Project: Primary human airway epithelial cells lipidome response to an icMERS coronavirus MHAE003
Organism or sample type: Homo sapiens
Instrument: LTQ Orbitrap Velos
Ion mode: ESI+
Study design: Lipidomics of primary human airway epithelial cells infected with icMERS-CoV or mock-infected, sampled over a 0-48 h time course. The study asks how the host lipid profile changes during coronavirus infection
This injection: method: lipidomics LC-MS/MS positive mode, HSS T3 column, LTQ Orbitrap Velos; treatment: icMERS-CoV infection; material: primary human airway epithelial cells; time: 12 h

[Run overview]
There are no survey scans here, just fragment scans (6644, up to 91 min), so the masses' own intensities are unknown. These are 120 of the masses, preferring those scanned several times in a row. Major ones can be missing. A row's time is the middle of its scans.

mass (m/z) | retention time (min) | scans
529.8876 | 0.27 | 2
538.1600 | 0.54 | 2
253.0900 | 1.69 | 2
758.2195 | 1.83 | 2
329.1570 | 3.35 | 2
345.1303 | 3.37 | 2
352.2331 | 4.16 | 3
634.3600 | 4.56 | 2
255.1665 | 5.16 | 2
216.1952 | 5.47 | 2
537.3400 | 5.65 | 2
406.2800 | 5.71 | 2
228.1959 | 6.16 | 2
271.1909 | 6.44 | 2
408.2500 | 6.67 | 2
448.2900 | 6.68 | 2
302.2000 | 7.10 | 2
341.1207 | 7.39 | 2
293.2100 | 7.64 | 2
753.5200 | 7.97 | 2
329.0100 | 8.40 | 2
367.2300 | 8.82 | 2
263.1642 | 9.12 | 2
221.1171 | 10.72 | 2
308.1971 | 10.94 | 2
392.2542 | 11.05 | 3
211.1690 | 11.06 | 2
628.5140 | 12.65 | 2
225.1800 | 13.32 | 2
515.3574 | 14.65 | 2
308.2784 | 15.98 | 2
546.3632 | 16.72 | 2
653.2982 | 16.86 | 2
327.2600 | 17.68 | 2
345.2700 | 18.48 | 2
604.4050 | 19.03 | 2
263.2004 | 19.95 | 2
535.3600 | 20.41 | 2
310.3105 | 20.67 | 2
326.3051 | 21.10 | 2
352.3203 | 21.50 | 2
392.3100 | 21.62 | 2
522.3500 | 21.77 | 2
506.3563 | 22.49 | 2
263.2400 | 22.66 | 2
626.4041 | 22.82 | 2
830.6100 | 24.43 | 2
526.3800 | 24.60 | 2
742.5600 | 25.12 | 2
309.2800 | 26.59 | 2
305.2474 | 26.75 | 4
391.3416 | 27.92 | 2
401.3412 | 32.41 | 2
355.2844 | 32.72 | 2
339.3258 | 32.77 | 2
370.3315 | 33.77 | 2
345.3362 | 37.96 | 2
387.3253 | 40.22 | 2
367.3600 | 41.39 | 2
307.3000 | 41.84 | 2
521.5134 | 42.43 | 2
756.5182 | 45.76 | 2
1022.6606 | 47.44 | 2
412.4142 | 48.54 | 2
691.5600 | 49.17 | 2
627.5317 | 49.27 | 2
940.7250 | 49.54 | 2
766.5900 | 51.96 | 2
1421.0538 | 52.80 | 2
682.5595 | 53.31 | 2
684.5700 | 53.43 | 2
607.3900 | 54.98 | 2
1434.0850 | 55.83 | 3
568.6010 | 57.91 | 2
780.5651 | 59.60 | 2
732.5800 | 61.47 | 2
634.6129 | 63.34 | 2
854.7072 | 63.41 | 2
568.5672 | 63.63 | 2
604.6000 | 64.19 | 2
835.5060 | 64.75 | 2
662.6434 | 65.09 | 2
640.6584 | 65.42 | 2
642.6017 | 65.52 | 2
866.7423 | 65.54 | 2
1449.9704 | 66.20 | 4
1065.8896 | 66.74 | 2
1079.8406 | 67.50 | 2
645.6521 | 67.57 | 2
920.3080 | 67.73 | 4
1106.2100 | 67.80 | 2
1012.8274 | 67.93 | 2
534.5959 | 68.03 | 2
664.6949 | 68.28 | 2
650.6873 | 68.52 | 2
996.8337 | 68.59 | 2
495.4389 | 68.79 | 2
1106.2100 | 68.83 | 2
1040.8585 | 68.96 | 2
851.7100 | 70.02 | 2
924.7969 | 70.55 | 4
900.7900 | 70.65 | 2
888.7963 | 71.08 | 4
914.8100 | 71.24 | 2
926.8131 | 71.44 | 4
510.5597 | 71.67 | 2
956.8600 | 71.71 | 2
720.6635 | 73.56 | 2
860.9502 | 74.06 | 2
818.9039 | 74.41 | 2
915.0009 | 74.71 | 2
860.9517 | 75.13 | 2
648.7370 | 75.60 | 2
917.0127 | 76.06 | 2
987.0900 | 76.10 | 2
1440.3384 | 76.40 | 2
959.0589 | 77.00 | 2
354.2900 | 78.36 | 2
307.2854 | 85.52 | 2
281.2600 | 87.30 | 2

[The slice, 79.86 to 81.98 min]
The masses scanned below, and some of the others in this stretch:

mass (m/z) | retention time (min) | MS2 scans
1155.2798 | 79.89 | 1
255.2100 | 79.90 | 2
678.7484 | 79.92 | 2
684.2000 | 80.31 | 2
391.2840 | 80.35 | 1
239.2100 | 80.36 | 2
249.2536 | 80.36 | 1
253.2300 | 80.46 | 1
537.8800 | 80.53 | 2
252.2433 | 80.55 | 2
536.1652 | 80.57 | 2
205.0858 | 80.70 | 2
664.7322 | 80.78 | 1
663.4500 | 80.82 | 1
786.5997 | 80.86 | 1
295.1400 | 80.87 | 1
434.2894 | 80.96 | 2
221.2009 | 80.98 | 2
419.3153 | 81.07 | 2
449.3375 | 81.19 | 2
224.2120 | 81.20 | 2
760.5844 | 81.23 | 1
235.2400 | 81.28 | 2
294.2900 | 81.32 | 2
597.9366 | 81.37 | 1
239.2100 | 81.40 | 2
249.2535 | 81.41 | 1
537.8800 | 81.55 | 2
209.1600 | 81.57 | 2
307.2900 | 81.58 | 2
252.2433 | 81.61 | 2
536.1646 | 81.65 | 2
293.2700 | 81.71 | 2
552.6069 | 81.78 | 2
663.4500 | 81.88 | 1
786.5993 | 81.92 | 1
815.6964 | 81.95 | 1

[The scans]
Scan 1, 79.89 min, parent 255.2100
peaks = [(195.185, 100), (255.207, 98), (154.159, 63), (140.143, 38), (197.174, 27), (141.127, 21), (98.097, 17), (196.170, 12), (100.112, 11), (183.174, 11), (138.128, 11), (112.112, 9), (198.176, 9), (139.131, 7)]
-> Unknown.

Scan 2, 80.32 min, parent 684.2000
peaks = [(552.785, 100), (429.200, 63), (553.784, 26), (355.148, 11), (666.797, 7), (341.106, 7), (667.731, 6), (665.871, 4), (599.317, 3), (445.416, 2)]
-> Reads as siloxane background ion. This scan alone may not settle the call. Confidence 0.93.

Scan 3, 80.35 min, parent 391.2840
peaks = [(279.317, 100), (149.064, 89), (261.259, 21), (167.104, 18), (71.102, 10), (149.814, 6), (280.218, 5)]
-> Tentative composition C24H39O4+. This scan alone may not settle the call. Some main peaks are unassigned, so the spectrum may be mixed.

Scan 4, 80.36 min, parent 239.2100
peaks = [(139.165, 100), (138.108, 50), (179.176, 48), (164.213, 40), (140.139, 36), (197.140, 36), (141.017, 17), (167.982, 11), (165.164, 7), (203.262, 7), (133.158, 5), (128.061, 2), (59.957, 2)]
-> Composition C14H27N2O+; not identified further. This scan alone may not settle the call. Some main peaks are unassigned, so the spectrum may be mixed.

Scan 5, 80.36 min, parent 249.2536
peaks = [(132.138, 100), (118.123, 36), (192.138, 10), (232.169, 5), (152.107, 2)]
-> Fragments with one fitting formula: 132.138 C7H18NO+, 118.123 C6H16NO+.

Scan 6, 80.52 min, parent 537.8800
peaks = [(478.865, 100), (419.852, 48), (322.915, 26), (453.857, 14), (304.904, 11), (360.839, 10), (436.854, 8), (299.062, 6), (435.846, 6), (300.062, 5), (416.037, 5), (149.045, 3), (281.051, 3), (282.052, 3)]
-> Reads as inorganic or metal-containing ion. Confidence 0.80.

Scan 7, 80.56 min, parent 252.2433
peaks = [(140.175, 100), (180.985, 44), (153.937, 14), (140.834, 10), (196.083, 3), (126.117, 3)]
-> Composition C15H30N3+; not identified further. This scan alone may not settle the call. Some main peaks are unassigned, so the spectrum may be mixed.

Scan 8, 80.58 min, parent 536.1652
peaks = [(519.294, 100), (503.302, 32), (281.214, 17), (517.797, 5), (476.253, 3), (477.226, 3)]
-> Reads as siloxane background ion. This scan alone may not settle the call. Confidence 0.93.

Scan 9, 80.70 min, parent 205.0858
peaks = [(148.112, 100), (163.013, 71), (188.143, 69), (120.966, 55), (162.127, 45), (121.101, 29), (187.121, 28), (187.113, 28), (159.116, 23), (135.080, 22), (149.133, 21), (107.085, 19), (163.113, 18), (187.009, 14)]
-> Tentative composition C12H13O3+. This scan alone may not settle the call.

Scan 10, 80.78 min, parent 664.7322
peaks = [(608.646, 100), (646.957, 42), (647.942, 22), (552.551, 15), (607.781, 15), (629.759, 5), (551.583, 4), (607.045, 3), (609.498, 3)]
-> Reads as inorganic or metal-containing ion. Confidence 0.80.

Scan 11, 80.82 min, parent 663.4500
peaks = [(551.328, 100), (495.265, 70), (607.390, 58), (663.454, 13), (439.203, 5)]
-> [M+H]+ of C42H63O4P, probably Tris(2,4-di-tert-butylphenyl)phosphate, CC(C)(C)c1ccc(OP(=O)(Oc2ccc(C(C)(C)C)cc2C(C)(C)C)Oc2ccc(C(C)(C)C)cc2C(C)(C)C)c(C(C)(C)C)c1. Confidence 0.80.
Possible structures for C42H63O4P [M+H]+ (probability): Tris(2,4-di-tert-butylphenyl)phosphate, CC(C)(C)c1ccc(OP(=O)(Oc2ccc(C(C)(C)C)cc2C(C)(C)C)Oc2ccc(C(C)(C)C)cc2C(C)(C)C)c(C(C)(C)C)c1, p=0.80 | tris(3,5-ditert-butylphenyl) phosphate, CC(C)(C)c1cc(OP(=O)(Oc2cc(C(C)(C)C)cc(C(C)(C)C)c2)Oc2cc(C(C)(C)C)cc(C(C)(C)C)c2)cc(C(C)(C)C)c1, p=0.04 | none of these, p=0.16
Assigned peaks: 439.203 = C26H32O4P+ | 495.265 = C30H40O4P+ (loss of C12H24) | 551.328 = C34H48O4P+ (loss of C8H16) | 607.390 = C38H56O4P+ (loss of C4H8) | 663.454 = C42H64O4P+ precursor

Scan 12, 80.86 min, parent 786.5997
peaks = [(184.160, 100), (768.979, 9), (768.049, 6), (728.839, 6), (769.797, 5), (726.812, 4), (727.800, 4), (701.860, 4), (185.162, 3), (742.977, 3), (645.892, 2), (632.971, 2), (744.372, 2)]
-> Tentative composition C44H85NO8P+. Some main peaks are unassigned, so the spectrum may be mixed.

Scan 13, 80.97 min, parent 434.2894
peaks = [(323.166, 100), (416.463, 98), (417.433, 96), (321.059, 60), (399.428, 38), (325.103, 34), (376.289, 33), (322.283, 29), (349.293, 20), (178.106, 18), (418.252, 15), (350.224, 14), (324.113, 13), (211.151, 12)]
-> Tentative composition C25H40NO5+. Some main peaks are unassigned, so the spectrum may be mixed.

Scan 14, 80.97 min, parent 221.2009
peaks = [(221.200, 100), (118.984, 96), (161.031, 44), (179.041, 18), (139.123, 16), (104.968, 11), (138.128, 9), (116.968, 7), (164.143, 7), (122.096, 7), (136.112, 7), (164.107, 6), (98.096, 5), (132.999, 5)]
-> Tentative composition C14H25N2+. Another ion of the same compound would help confirm this.

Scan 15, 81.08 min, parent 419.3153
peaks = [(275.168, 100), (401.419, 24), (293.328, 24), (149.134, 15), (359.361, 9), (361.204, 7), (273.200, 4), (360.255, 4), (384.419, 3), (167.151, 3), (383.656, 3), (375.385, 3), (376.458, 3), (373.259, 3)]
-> Tentative composition C26H43O4+. Some main peaks are unassigned, so the spectrum may be mixed.

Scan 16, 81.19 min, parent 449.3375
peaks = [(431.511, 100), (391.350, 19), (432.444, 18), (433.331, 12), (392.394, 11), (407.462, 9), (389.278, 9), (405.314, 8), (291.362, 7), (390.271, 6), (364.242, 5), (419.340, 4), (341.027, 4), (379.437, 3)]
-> Tentative composition C26H45N2O4+. This scan alone may not settle the call.

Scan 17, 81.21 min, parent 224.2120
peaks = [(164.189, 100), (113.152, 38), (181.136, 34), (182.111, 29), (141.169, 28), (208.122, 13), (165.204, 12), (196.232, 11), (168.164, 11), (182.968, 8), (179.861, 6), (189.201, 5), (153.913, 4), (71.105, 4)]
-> Composition C13H26N3+; not identified further. This scan alone may not settle the call. Some main peaks are unassigned, so the spectrum may be mixed.

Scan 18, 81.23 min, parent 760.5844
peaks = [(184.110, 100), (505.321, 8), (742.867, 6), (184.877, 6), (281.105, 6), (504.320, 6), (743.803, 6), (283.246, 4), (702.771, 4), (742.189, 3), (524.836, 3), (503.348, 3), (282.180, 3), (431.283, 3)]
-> A weak lead: PC 34:1, C42H83NO8P, [M]+. Confidence 0.56.
Assigned peaks: 184.110 = C6H19NO3P+

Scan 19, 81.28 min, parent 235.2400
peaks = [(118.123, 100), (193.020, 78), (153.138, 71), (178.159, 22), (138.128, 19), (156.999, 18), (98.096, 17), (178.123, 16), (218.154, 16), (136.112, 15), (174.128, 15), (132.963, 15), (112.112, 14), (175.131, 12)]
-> Possibly a dimer of the ion at 118.123.

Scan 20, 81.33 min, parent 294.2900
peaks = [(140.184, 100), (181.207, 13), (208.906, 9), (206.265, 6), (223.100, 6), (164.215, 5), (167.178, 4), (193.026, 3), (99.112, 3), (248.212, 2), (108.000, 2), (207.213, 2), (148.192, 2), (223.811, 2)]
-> Composition C18H36N3+; not identified further. This scan alone may not settle the call. Some main peaks are unassigned, so the spectrum may be mixed.

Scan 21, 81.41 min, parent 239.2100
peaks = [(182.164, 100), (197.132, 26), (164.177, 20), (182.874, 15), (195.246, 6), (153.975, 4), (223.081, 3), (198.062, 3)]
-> Composition C14H27N2O+; not identified further. This scan alone may not settle the call. Some main peaks are unassigned, so the spectrum may be mixed.

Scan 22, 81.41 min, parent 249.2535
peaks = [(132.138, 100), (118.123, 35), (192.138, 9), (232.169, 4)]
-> Fragments with one fitting formula: 132.138 C7H18NO+, 118.123 C6H16NO+.

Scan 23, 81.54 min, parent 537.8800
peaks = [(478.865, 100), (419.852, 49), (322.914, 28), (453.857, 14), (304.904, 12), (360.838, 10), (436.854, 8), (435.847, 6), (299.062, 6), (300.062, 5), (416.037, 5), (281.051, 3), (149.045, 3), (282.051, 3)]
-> Reads as inorganic or metal-containing ion. Confidence 0.80.

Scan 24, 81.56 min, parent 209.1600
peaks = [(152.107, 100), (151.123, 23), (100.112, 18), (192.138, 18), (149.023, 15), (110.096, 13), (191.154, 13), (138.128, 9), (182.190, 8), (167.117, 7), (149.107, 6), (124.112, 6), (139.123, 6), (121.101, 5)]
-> Unassigned.

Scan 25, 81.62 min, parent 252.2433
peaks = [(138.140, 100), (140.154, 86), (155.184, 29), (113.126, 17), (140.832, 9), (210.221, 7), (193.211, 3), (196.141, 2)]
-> Composition C15H30N3+; not identified further. This scan alone may not settle the call. Some main peaks are unassigned, so the spectrum may be mixed.

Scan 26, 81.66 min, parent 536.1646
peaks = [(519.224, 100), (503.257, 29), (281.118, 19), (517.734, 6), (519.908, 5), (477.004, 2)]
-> Reads as siloxane background ion. This scan alone may not settle the call. Confidence 0.93.

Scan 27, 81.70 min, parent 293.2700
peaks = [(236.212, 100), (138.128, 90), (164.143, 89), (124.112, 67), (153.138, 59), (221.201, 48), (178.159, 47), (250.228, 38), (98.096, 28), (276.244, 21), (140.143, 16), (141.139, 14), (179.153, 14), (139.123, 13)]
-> Losses from the precursor: NH3 to 276.244. Tentative formulas, best first: C17H33N4+ 0.89. Top candidate: [M+H]+ of C17H32N4. Under C17H33N4+: fragments: 276.244 C17H30N3+, 250.228 C15H28N3+, 236.212 C14H26N3+, 221.201 C14H25N2+, 179.153 C11H19N2+, 178.159 C12H20N+, 164.143 C11H18N+, 153.138 C9H17N2+, 141.139 C8H17N2+, 140.143 C9H18N+, 139.123 C8H15N2+, 138.128 C9H16N+, 124.112 C8H14N+, 98.096 C6H12N+.

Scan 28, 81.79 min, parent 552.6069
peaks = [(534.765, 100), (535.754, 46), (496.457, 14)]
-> Reads as inorganic or metal-containing ion. Confidence 0.80.

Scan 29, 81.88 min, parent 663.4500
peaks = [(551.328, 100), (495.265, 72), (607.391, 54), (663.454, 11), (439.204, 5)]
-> [M+H]+ of C42H63O4P, probably Tris(2,4-di-tert-butylphenyl)phosphate, CC(C)(C)c1ccc(OP(=O)(Oc2ccc(C(C)(C)C)cc2C(C)(C)C)Oc2ccc(C(C)(C)C)cc2C(C)(C)C)c(C(C)(C)C)c1. Confidence 0.80.
Possible structures for C42H63O4P [M+H]+ (probability): Tris(2,4-di-tert-butylphenyl)phosphate, CC(C)(C)c1ccc(OP(=O)(Oc2ccc(C(C)(C)C)cc2C(C)(C)C)Oc2ccc(C(C)(C)C)cc2C(C)(C)C)c(C(C)(C)C)c1, p=0.80 | tris(3,5-ditert-butylphenyl) phosphate, CC(C)(C)c1cc(OP(=O)(Oc2cc(C(C)(C)C)cc(C(C)(C)C)c2)Oc2cc(C(C)(C)C)cc(C(C)(C)C)c2)cc(C(C)(C)C)c1, p=0.04 | none of these, p=0.16
Assigned peaks: 439.204 = C26H32O4P+ | 495.265 = C30H40O4P+ (loss of C12H24) | 551.328 = C34H48O4P+ (loss of C8H16) | 607.391 = C38H56O4P+ (loss of C4H8) | 663.454 = C42H64O4P+ precursor

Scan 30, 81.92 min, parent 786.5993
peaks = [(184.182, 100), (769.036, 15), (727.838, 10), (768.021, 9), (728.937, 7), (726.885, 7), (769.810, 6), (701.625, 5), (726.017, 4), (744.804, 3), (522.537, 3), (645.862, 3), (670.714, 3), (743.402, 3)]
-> Tentative composition C44H85NO8P+. Confidence 0.89.

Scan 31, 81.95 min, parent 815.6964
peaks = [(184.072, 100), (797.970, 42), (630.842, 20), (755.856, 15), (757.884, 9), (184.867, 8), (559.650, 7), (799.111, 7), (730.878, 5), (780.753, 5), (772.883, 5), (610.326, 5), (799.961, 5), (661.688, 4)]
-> [M+H]+ of SM 42:1;O2, C47H95N2O6P (rule-based lipid annotation).
Assigned peaks: 661.688 = C45H89O2+ (loss of C2H7N2O4P)

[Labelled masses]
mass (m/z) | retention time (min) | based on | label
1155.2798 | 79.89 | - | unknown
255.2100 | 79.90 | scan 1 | unknown
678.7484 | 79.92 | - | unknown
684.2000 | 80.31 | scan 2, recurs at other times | probably a siloxane background ion (perhaps background, or a peak's tail)
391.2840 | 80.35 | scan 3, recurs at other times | tentatively C24H39O4+ (the spectrum may be mixed) (perhaps background, or a peak's tail)
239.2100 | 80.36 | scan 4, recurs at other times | probably C14H27N2O+ (the spectrum may be mixed) (perhaps background, or a peak's tail)
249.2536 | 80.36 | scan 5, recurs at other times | unknown (perhaps background, or a peak's tail)
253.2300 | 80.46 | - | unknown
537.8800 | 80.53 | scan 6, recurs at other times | probably an inorganic or metal-containing ion (perhaps background, or a peak's tail)
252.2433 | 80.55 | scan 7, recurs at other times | probably C15H30N3+ (the spectrum may be mixed) (perhaps background, or a peak's tail)
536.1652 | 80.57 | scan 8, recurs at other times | probably a siloxane background ion (perhaps background, or a peak's tail)
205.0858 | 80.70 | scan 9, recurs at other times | tentatively C12H13O3+ (perhaps background, or a peak's tail)
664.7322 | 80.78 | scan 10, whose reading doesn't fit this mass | unknown
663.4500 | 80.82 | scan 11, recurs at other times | likely Tris(2,4-di-tert-butylphenyl)phosphate, C42H63O4P [M+H]+, usually a lab contaminant (perhaps background, or a peak's tail)
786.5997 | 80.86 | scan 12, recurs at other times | tentatively C44H85NO8P+ (the spectrum may be mixed) (perhaps background, or a peak's tail)
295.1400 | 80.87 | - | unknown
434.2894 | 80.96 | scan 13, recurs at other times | tentatively C25H40NO5+ (the spectrum may be mixed) (perhaps background, or a peak's tail)
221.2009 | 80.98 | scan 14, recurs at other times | tentatively C14H25N2+ (perhaps background, or a peak's tail)
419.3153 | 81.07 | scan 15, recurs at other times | tentatively C26H43O4+ (the spectrum may be mixed) (perhaps background, or a peak's tail)
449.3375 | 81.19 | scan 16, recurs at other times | tentatively C26H45N2O4+ (perhaps background, or a peak's tail)
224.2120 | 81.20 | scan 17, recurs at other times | probably C13H26N3+ (the spectrum may be mixed) (perhaps background, or a peak's tail)
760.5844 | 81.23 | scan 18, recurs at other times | tentatively PC 34:1, C42H83NO8P [M]+ (perhaps background, or a peak's tail)
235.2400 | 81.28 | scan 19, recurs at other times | unknown (perhaps background, or a peak's tail)
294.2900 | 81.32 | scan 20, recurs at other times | probably C18H36N3+ (the spectrum may be mixed) (perhaps background, or a peak's tail)
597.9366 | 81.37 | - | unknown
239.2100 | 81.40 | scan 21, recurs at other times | probably C14H27N2O+ (the spectrum may be mixed) (perhaps background, or a peak's tail)
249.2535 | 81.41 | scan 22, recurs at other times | unknown (perhaps background, or a peak's tail)
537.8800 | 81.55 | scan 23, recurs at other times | probably an inorganic or metal-containing ion (perhaps background, or a peak's tail)
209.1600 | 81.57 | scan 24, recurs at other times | unknown (perhaps background, or a peak's tail)
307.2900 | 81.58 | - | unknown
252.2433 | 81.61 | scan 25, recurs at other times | probably C15H30N3+ (the spectrum may be mixed) (perhaps background, or a peak's tail)
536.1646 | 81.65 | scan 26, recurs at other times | probably a siloxane background ion (perhaps background, or a peak's tail)
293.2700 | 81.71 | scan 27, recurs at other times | unknown (perhaps background, or a peak's tail)
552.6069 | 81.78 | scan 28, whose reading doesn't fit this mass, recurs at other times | unknown (perhaps background, or a peak's tail)
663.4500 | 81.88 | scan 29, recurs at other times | likely Tris(2,4-di-tert-butylphenyl)phosphate, C42H63O4P [M+H]+, usually a lab contaminant (perhaps background, or a peak's tail)
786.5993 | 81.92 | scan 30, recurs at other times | tentatively C44H85NO8P+ (perhaps background, or a peak's tail)
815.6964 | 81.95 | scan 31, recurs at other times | SM 42:1;O2, C47H95N2O6P [M+H]+ (perhaps background, or a peak's tail)